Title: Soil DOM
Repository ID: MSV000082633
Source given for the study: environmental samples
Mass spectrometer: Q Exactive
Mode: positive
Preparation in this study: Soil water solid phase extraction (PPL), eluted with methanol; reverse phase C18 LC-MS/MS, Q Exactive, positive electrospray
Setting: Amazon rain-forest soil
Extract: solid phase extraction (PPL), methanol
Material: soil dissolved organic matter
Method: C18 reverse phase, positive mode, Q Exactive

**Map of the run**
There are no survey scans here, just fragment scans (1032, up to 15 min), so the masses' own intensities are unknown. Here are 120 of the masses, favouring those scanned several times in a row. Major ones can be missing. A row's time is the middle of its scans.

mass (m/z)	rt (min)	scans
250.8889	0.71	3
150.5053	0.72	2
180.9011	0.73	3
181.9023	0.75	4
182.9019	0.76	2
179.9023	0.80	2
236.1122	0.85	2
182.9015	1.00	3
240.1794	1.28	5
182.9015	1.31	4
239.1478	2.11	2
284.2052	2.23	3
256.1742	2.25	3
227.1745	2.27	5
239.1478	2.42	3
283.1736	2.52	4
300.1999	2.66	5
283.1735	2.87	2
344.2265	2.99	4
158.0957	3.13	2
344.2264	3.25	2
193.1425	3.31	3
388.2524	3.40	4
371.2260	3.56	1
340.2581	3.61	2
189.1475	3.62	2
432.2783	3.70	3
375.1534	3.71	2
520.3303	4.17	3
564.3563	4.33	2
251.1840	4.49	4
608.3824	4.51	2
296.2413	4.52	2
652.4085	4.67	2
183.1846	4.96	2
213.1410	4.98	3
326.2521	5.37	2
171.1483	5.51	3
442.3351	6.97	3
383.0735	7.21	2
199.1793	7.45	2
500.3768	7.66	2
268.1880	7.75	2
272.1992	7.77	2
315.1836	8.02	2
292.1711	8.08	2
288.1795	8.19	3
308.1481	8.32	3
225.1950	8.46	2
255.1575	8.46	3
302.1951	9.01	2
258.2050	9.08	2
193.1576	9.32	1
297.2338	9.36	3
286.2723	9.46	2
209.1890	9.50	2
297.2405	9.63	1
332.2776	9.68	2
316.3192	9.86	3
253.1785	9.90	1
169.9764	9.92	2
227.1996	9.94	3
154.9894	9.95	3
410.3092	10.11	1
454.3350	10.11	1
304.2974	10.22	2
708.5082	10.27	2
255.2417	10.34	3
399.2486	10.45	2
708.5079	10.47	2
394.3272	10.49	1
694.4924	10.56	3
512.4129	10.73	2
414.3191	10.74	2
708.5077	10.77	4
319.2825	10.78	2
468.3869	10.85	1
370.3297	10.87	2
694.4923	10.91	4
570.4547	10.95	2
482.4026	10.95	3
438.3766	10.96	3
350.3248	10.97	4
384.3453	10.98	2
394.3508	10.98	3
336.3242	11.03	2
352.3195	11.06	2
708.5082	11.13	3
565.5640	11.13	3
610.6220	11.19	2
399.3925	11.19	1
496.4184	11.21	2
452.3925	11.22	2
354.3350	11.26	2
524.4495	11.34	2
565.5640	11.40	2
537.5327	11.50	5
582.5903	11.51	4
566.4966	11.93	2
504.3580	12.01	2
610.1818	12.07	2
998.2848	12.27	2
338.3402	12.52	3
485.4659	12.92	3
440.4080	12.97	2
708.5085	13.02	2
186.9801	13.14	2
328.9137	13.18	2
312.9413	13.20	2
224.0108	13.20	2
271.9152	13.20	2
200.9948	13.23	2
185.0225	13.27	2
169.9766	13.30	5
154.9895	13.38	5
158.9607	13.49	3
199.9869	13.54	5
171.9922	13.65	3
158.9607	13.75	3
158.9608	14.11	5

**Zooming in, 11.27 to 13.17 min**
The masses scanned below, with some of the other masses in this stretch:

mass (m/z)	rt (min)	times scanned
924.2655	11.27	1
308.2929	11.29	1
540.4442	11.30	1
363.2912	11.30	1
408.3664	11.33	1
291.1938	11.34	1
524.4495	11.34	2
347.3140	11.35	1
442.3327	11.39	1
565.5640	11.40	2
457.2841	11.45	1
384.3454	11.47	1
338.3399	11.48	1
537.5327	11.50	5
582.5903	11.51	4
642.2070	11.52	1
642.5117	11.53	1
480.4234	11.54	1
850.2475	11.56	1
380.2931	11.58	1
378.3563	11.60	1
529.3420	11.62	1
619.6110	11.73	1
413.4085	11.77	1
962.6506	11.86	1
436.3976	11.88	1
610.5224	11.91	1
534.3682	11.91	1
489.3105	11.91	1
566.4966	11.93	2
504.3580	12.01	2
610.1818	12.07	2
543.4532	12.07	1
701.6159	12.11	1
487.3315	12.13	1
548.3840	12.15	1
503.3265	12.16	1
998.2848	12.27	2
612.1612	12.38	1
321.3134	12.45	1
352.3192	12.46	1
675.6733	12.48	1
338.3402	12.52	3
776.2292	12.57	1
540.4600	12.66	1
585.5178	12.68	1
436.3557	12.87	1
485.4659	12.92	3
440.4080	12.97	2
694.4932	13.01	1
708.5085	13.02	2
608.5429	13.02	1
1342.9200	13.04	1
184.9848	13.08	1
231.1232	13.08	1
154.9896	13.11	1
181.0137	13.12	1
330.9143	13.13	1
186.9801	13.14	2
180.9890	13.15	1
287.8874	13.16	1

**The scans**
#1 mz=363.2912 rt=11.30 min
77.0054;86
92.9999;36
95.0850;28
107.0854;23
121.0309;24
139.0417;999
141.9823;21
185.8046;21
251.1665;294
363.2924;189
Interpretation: Formula candidates: C20H43O3S+, score 0.40. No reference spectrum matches.

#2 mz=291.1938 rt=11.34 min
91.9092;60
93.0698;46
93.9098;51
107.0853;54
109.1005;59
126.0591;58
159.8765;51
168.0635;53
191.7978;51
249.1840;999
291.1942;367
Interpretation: Ion formula probably C18H27O3+. Confidence 0.90.
Ranked candidates for C18H26O3 [M+H]+: COc1cc(C)c(OC(C)=O)c2c1C(C)CCC2C(C)C, p=0.13; CCCC1=C2CCC3C(OC(C)=O)CCC3C2CCC1=O, p=0.04; [3-(10-oxodecyl)phenyl] acetate, CC(=O)Oc1cccc(CCCCCCCCCC=O)c1, p=0.04; not listed, p=0.79
Fragment ions: 93.0698 C7H9+; 107.0853 C8H11+; 109.1005 C8H13+; 249.1840 C16H25O2+ (C2H2O lost); 291.1942 C18H27O3+ precursor

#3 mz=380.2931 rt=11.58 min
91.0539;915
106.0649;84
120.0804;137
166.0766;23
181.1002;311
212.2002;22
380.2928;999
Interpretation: [M+H]+ of C26H37NO; a weak lead is N,N-dibenzyldodecanamide, CCCCCCCCCCCC(=O)N(Cc1ccccc1)Cc1ccccc1 or something close to it. Confidence 0.62.
Fragment ions: 91.0539 C7H7+; 106.0649 C7H8N+; 120.0804 C8H10N+; 181.1002 C14H13+; 380.2928 C26H38NO+ precursor

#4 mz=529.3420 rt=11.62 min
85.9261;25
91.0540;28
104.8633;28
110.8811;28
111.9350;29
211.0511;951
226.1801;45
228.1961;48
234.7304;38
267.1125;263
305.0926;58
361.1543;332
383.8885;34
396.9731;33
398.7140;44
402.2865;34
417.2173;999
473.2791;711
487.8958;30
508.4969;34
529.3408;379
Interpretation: Mass differences fit C4H8 to 473.2791. Formula candidates: C32H50O4P+, score 0.26. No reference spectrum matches.

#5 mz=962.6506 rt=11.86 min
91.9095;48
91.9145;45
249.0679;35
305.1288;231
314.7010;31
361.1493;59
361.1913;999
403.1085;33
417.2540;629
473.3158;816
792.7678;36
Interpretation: Likely formula C29H45O3P ([2M+NH4]+, ion C58H94NO6P2+). Confidence 0.87. Likely class: Benzene and substituted derivatives. This ion alone may not settle the call.
Fragment ions: 305.1288 C17H22O3P+; 361.1913 C21H30O3P+; 417.2540 C25H38O3P+; 473.3158 C29H46O3P+

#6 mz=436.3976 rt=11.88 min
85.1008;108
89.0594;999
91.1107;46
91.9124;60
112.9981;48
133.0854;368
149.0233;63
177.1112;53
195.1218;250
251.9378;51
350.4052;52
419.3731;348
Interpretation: Likely 2-[2-[2-(2-hexadecoxyethoxy)ethoxy]ethoxy]ethanol, CCCCCCCCCCCCCCCCOCCOCCOCCOCCO or a close isomer (C24H50O5, [M+NH4]+). Confidence 0.71. Likely class: Organooxygen compounds.
Fragment ions: 85.1008 C6H13+; 195.1218 C8H19O5+

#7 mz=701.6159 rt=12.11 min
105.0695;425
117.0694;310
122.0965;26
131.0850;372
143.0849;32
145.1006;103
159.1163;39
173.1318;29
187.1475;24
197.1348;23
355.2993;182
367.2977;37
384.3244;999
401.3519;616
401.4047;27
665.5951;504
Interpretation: [M+H]+ of C44H80N2O4; a weak lead is CCCCCCC(O)CCCCCCCCCCC(=O)NCc1cccc(CNC(=O)CCCCCCCCCCC(O)CCCCCC)c1 or something close to it. Confidence 0.53. Likely class: Fatty Acyls.
Fragment ions: 105.0695 C8H9+; 117.0694 C9H9+; 131.0850 C10H11+; 145.1006 C11H13+; 384.3244 C26H42NO+; 401.3519 C26H45N2O+; 665.5951 C44H77N2O2+ (2 H2O lost)

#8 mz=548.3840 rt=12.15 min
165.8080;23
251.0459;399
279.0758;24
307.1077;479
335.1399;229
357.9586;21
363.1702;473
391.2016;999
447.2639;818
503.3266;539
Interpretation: Mass differences fit C2H7N to 503.3266. Formula candidates: C32H55NO4P+, score 0.40. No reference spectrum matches.

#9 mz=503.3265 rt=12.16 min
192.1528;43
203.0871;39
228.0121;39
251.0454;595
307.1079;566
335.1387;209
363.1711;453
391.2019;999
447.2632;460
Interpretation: Tentatively bis(2,4-ditert-butylphenyl) ethyl phosphate, CCOP(=O)(Oc1ccc(C(C)(C)C)cc1C(C)(C)C)Oc1ccc(C(C)(C)C)cc1C(C)(C)C (C30H47O4P, [M+H]+). Confidence 0.65. Likely class: Organic phosphoric acids and derivatives.
Ranked candidates for C30H47O4P [M+H]+: bis(2,4-ditert-butylphenyl) ethyl phosphate, CCOP(=O)(Oc1ccc(C(C)(C)C)cc1C(C)(C)C)Oc1ccc(C(C)(C)C)cc1C(C)(C)C, p=0.65; not listed, p=0.35
Fragment ions: 251.0454 C12H12O4P+; 307.1079 C16H20O4P+; 335.1387 C18H24O4P+; 363.1711 C20H28O4P+; 391.2019 C22H32O4P+; 447.2632 C26H40O4P+ (C4H8 lost)

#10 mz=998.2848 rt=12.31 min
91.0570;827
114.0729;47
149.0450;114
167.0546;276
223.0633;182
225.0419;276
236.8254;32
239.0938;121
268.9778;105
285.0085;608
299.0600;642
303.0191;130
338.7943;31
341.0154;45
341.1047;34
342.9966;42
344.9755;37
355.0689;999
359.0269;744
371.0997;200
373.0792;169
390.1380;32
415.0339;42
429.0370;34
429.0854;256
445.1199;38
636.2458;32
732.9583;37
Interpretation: Likely siloxane background ion. Confidence 0.95.

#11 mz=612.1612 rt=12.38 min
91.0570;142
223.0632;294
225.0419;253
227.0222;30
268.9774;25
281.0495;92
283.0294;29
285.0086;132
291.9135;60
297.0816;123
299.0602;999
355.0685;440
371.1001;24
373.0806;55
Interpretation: Likely siloxane background ion. Confidence 0.95.

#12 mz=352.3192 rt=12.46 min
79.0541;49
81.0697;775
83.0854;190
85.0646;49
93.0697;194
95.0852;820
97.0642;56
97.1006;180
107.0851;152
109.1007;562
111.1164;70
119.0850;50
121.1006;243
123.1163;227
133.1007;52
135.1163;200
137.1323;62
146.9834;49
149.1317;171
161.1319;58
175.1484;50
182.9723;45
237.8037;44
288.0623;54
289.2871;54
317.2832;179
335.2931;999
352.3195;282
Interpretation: Likely formula C22H38O2 ([M+NH4]+, ion C22H42NO2+). Confidence 0.76.
Fragment ions: 79.0541 C6H7+; 81.0697 C6H9+; 83.0854 C6H11+; 85.0646 C5H9O+; 93.0697 C7H9+; 95.0852 C7H11+; 97.0642 C6H9O+; 97.1006 C7H13+; 107.0851 C8H11+; 109.1007 C8H13+; 111.1164 C8H15+; 119.0850 C9H11+; 121.1006 C9H13+; 123.1163 C9H15+; 133.1007 C10H13+; 135.1163 C10H15+; 137.1323 C10H17+; 149.1317 C11H17+; 161.1319 C12H17+; 289.2871 C21H37+ (CH5NO2 lost); 317.2832 C22H37O+ (H2O + NH3 lost); 335.2931 C22H39O2+ (NH3 lost); 352.3195 C22H42NO2+ precursor

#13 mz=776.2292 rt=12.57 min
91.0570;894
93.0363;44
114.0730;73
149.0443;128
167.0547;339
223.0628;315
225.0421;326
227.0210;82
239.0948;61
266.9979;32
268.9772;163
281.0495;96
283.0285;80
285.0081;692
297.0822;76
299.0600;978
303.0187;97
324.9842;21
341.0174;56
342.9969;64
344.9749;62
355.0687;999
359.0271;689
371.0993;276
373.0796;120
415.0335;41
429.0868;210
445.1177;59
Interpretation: Likely siloxane background ion. Confidence 0.95.

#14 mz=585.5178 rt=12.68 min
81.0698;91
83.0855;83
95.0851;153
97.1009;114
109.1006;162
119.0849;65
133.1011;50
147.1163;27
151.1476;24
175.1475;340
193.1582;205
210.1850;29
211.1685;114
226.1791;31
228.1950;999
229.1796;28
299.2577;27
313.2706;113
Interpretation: Formula candidates: C34H69N2O5+, score 0.76. If C34H69N2O5+: fragment formulas: 228.1950 C13H26NO2+, 211.1685 C13H23O2+, 193.1582 C13H21O+, 175.1475 C13H19+, 133.1011 C10H13+, 119.0849 C9H11+, 109.1006 C8H13+, 97.1009 C7H13+, 95.0851 C7H11+, 83.0855 C6H11+, 81.0698 C6H9+. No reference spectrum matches.

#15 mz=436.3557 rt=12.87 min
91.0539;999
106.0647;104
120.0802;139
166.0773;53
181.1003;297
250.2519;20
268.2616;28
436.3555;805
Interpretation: [M+H]+ of C30H45NO; a weak lead is N,N-dibenzylhexadecanamide, CCCCCCCCCCCCCCCC(=O)N(Cc1ccccc1)Cc1ccccc1 or something close to it. Confidence 0.68.
Fragment ions: 91.0539 C7H7+; 106.0647 C7H8N+; 120.0802 C8H10N+; 181.1003 C14H13+; 436.3555 C30H46NO+ precursor

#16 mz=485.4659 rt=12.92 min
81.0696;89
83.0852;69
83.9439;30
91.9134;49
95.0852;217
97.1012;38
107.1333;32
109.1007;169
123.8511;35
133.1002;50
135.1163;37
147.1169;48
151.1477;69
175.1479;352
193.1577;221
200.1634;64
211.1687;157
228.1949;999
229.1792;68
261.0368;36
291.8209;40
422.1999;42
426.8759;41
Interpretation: By mass alone: 151.1477 C11H19+, 133.1002 C10H13+, 109.1007 C8H13+, 95.0852 C7H11+, 83.0852 C6H11+, 81.0696 C6H9+. Formula candidates: C29H61N2O3+, score 0.48. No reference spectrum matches.

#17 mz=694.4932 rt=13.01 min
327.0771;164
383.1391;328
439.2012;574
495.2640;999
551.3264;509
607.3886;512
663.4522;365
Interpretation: Mass differences fit CH5N to 663.4522. Formula candidates: C43H69NO4P+, score 0.12. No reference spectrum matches.

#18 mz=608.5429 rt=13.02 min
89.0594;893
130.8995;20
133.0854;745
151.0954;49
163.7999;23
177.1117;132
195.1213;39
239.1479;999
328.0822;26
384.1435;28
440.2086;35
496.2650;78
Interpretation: Ion formula probably C34H74NO7+. Confidence 0.58.
Ranked candidates for C34H70O7 [M+NH4]+: CCCCCCCCCCCCCCCCCCCCCCOCCOCCOCCOCCOCCOCCO (in silico), p=0.08; CCCCCCCCCCCCCCCCCCCCCCC(O)COCCOCCOCCOCCOCCO (in silico), p=0.03; not listed, p=0.89
Fragment ions: 151.0954 C6H15O4+; 239.1479 C10H23O6+

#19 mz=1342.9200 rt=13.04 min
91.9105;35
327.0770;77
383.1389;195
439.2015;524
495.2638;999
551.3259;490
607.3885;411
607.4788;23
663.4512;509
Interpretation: Likely Tris(2,4-di-tert-butylphenyl)phosphate, CC(C)(C)c1ccc(OP(=O)(Oc2ccc(C(C)(C)C)cc2C(C)(C)C)Oc2ccc(C(C)(C)C)cc2C(C)(C)C)c(C(C)(C)C)c1 (C42H63O4P, [2M+NH4]+). This ion alone may not settle the call. Confidence 0.74.
Fragment ions: 327.0770 C18H16O4P+; 383.1389 C22H24O4P+; 439.2015 C26H32O4P+; 495.2638 C30H40O4P+

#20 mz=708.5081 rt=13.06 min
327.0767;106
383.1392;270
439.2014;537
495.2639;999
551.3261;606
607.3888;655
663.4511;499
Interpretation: Mass differences fit C2H7N to 663.4511. Formula candidates: C44H71NO4P+, score 0.19. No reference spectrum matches.

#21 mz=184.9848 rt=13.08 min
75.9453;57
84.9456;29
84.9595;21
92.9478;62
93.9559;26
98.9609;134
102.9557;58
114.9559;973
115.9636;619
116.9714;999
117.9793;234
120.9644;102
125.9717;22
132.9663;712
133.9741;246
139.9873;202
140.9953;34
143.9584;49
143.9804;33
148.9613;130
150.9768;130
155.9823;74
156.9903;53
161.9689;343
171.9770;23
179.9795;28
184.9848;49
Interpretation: Likely inorganic or metal-containing ion. Confidence 0.80.

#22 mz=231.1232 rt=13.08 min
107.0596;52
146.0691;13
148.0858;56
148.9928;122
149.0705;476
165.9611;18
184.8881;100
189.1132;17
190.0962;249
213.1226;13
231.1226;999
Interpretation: Ion formula probably C12H15N4O+. The call may need more than this one scan. Confidence 0.84.
Fragment ions: 107.0596 C6H7N2+; 148.0858 C8H10N3+ (C4H5NO lost); 149.0705 C8H9N2O+ (C4H6N2 lost); 190.0962 C10H12N3O+ (C2H3N lost); 231.1226 C12H15N4O+ precursor

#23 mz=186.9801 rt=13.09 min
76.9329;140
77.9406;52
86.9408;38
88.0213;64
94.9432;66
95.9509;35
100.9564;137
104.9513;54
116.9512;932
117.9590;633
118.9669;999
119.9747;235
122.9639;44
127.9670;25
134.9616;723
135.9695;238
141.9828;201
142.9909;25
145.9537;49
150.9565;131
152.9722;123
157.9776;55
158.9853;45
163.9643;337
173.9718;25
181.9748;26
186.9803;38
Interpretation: Likely inorganic or metal-containing ion. Confidence 0.80.

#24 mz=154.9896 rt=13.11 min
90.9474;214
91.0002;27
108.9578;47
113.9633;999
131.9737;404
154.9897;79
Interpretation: Likely inorganic or metal-containing ion. Confidence 0.80.

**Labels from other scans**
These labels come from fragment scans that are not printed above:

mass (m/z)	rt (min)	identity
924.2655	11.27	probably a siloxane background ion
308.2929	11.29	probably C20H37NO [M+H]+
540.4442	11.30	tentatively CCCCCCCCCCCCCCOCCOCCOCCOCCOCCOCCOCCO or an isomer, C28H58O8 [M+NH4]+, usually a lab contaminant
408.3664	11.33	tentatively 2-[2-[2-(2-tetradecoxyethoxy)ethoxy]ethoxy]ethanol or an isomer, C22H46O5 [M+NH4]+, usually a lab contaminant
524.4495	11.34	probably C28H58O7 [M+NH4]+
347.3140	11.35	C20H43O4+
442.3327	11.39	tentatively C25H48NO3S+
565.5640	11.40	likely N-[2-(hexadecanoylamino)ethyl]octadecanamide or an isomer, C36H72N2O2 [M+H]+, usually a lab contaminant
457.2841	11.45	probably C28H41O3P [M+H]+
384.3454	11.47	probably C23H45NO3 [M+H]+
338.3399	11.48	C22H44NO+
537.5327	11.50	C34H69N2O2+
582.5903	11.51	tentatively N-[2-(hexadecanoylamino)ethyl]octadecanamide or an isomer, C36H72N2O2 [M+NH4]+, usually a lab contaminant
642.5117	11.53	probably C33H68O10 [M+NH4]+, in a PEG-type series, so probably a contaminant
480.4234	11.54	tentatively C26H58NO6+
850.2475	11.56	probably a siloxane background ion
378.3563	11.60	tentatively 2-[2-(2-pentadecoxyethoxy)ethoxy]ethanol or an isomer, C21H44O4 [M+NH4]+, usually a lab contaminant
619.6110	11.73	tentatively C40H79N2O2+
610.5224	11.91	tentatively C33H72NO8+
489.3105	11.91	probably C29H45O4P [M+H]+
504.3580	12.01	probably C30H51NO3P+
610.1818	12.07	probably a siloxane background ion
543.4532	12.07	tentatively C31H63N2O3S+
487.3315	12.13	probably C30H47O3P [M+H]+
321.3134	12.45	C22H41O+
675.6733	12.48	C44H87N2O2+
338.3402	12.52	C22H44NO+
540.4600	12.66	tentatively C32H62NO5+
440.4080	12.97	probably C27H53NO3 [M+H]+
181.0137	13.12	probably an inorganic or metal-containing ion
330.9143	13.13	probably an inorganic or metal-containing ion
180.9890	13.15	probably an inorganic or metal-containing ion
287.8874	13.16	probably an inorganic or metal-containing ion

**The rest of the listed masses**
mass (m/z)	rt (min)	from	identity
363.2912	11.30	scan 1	no label
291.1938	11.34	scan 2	tentatively C18H27O3+
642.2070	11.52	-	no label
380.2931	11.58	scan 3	tentatively N,N-dibenzyldodecanamide or an isomer, C26H37NO [M+H]+
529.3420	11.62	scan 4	no label
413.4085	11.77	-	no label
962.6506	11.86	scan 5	probably C29H45O3P [2M+NH4]+
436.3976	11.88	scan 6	likely 2-[2-[2-(2-hexadecoxyethoxy)ethoxy]ethoxy]ethanol or an isomer, C24H50O5 [M+NH4]+, usually a lab contaminant
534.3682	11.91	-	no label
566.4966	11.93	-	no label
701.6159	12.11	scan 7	tentatively CCCCCCC(O)CCCCCCCCCCC(=O)NCc1cccc(CNC(=O)CCCCCCCCCCC(O)CCCCCC)c1 or an isomer, C44H80N2O4 [M+H]+, usually a lab contaminant
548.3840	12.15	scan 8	no label
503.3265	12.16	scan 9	tentatively bis(2,4-ditert-butylphenyl) ethyl phosphate, C30H47O4P [M+H]+, usually a lab contaminant
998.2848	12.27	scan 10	probably a siloxane background ion
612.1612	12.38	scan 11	probably a siloxane background ion
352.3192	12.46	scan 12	probably C22H38O2 [M+NH4]+
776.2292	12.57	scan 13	probably a siloxane background ion
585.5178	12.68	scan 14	no label
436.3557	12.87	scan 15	tentatively N,N-dibenzylhexadecanamide or an isomer, C30H45NO [M+H]+, usually a lab contaminant
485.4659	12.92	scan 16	no label
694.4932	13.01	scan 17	no label
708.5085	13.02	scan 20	no label
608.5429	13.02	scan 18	tentatively C34H74NO7+
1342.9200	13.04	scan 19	likely Tris(2,4-di-tert-butylphenyl)phosphate, C42H63O4P [2M+NH4]+, usually a lab contaminant
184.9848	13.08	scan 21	probably an inorganic or metal-containing ion
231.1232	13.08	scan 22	tentatively C12H15N4O+
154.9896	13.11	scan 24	probably an inorganic or metal-containing ion
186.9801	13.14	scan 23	probably an inorganic or metal-containing ion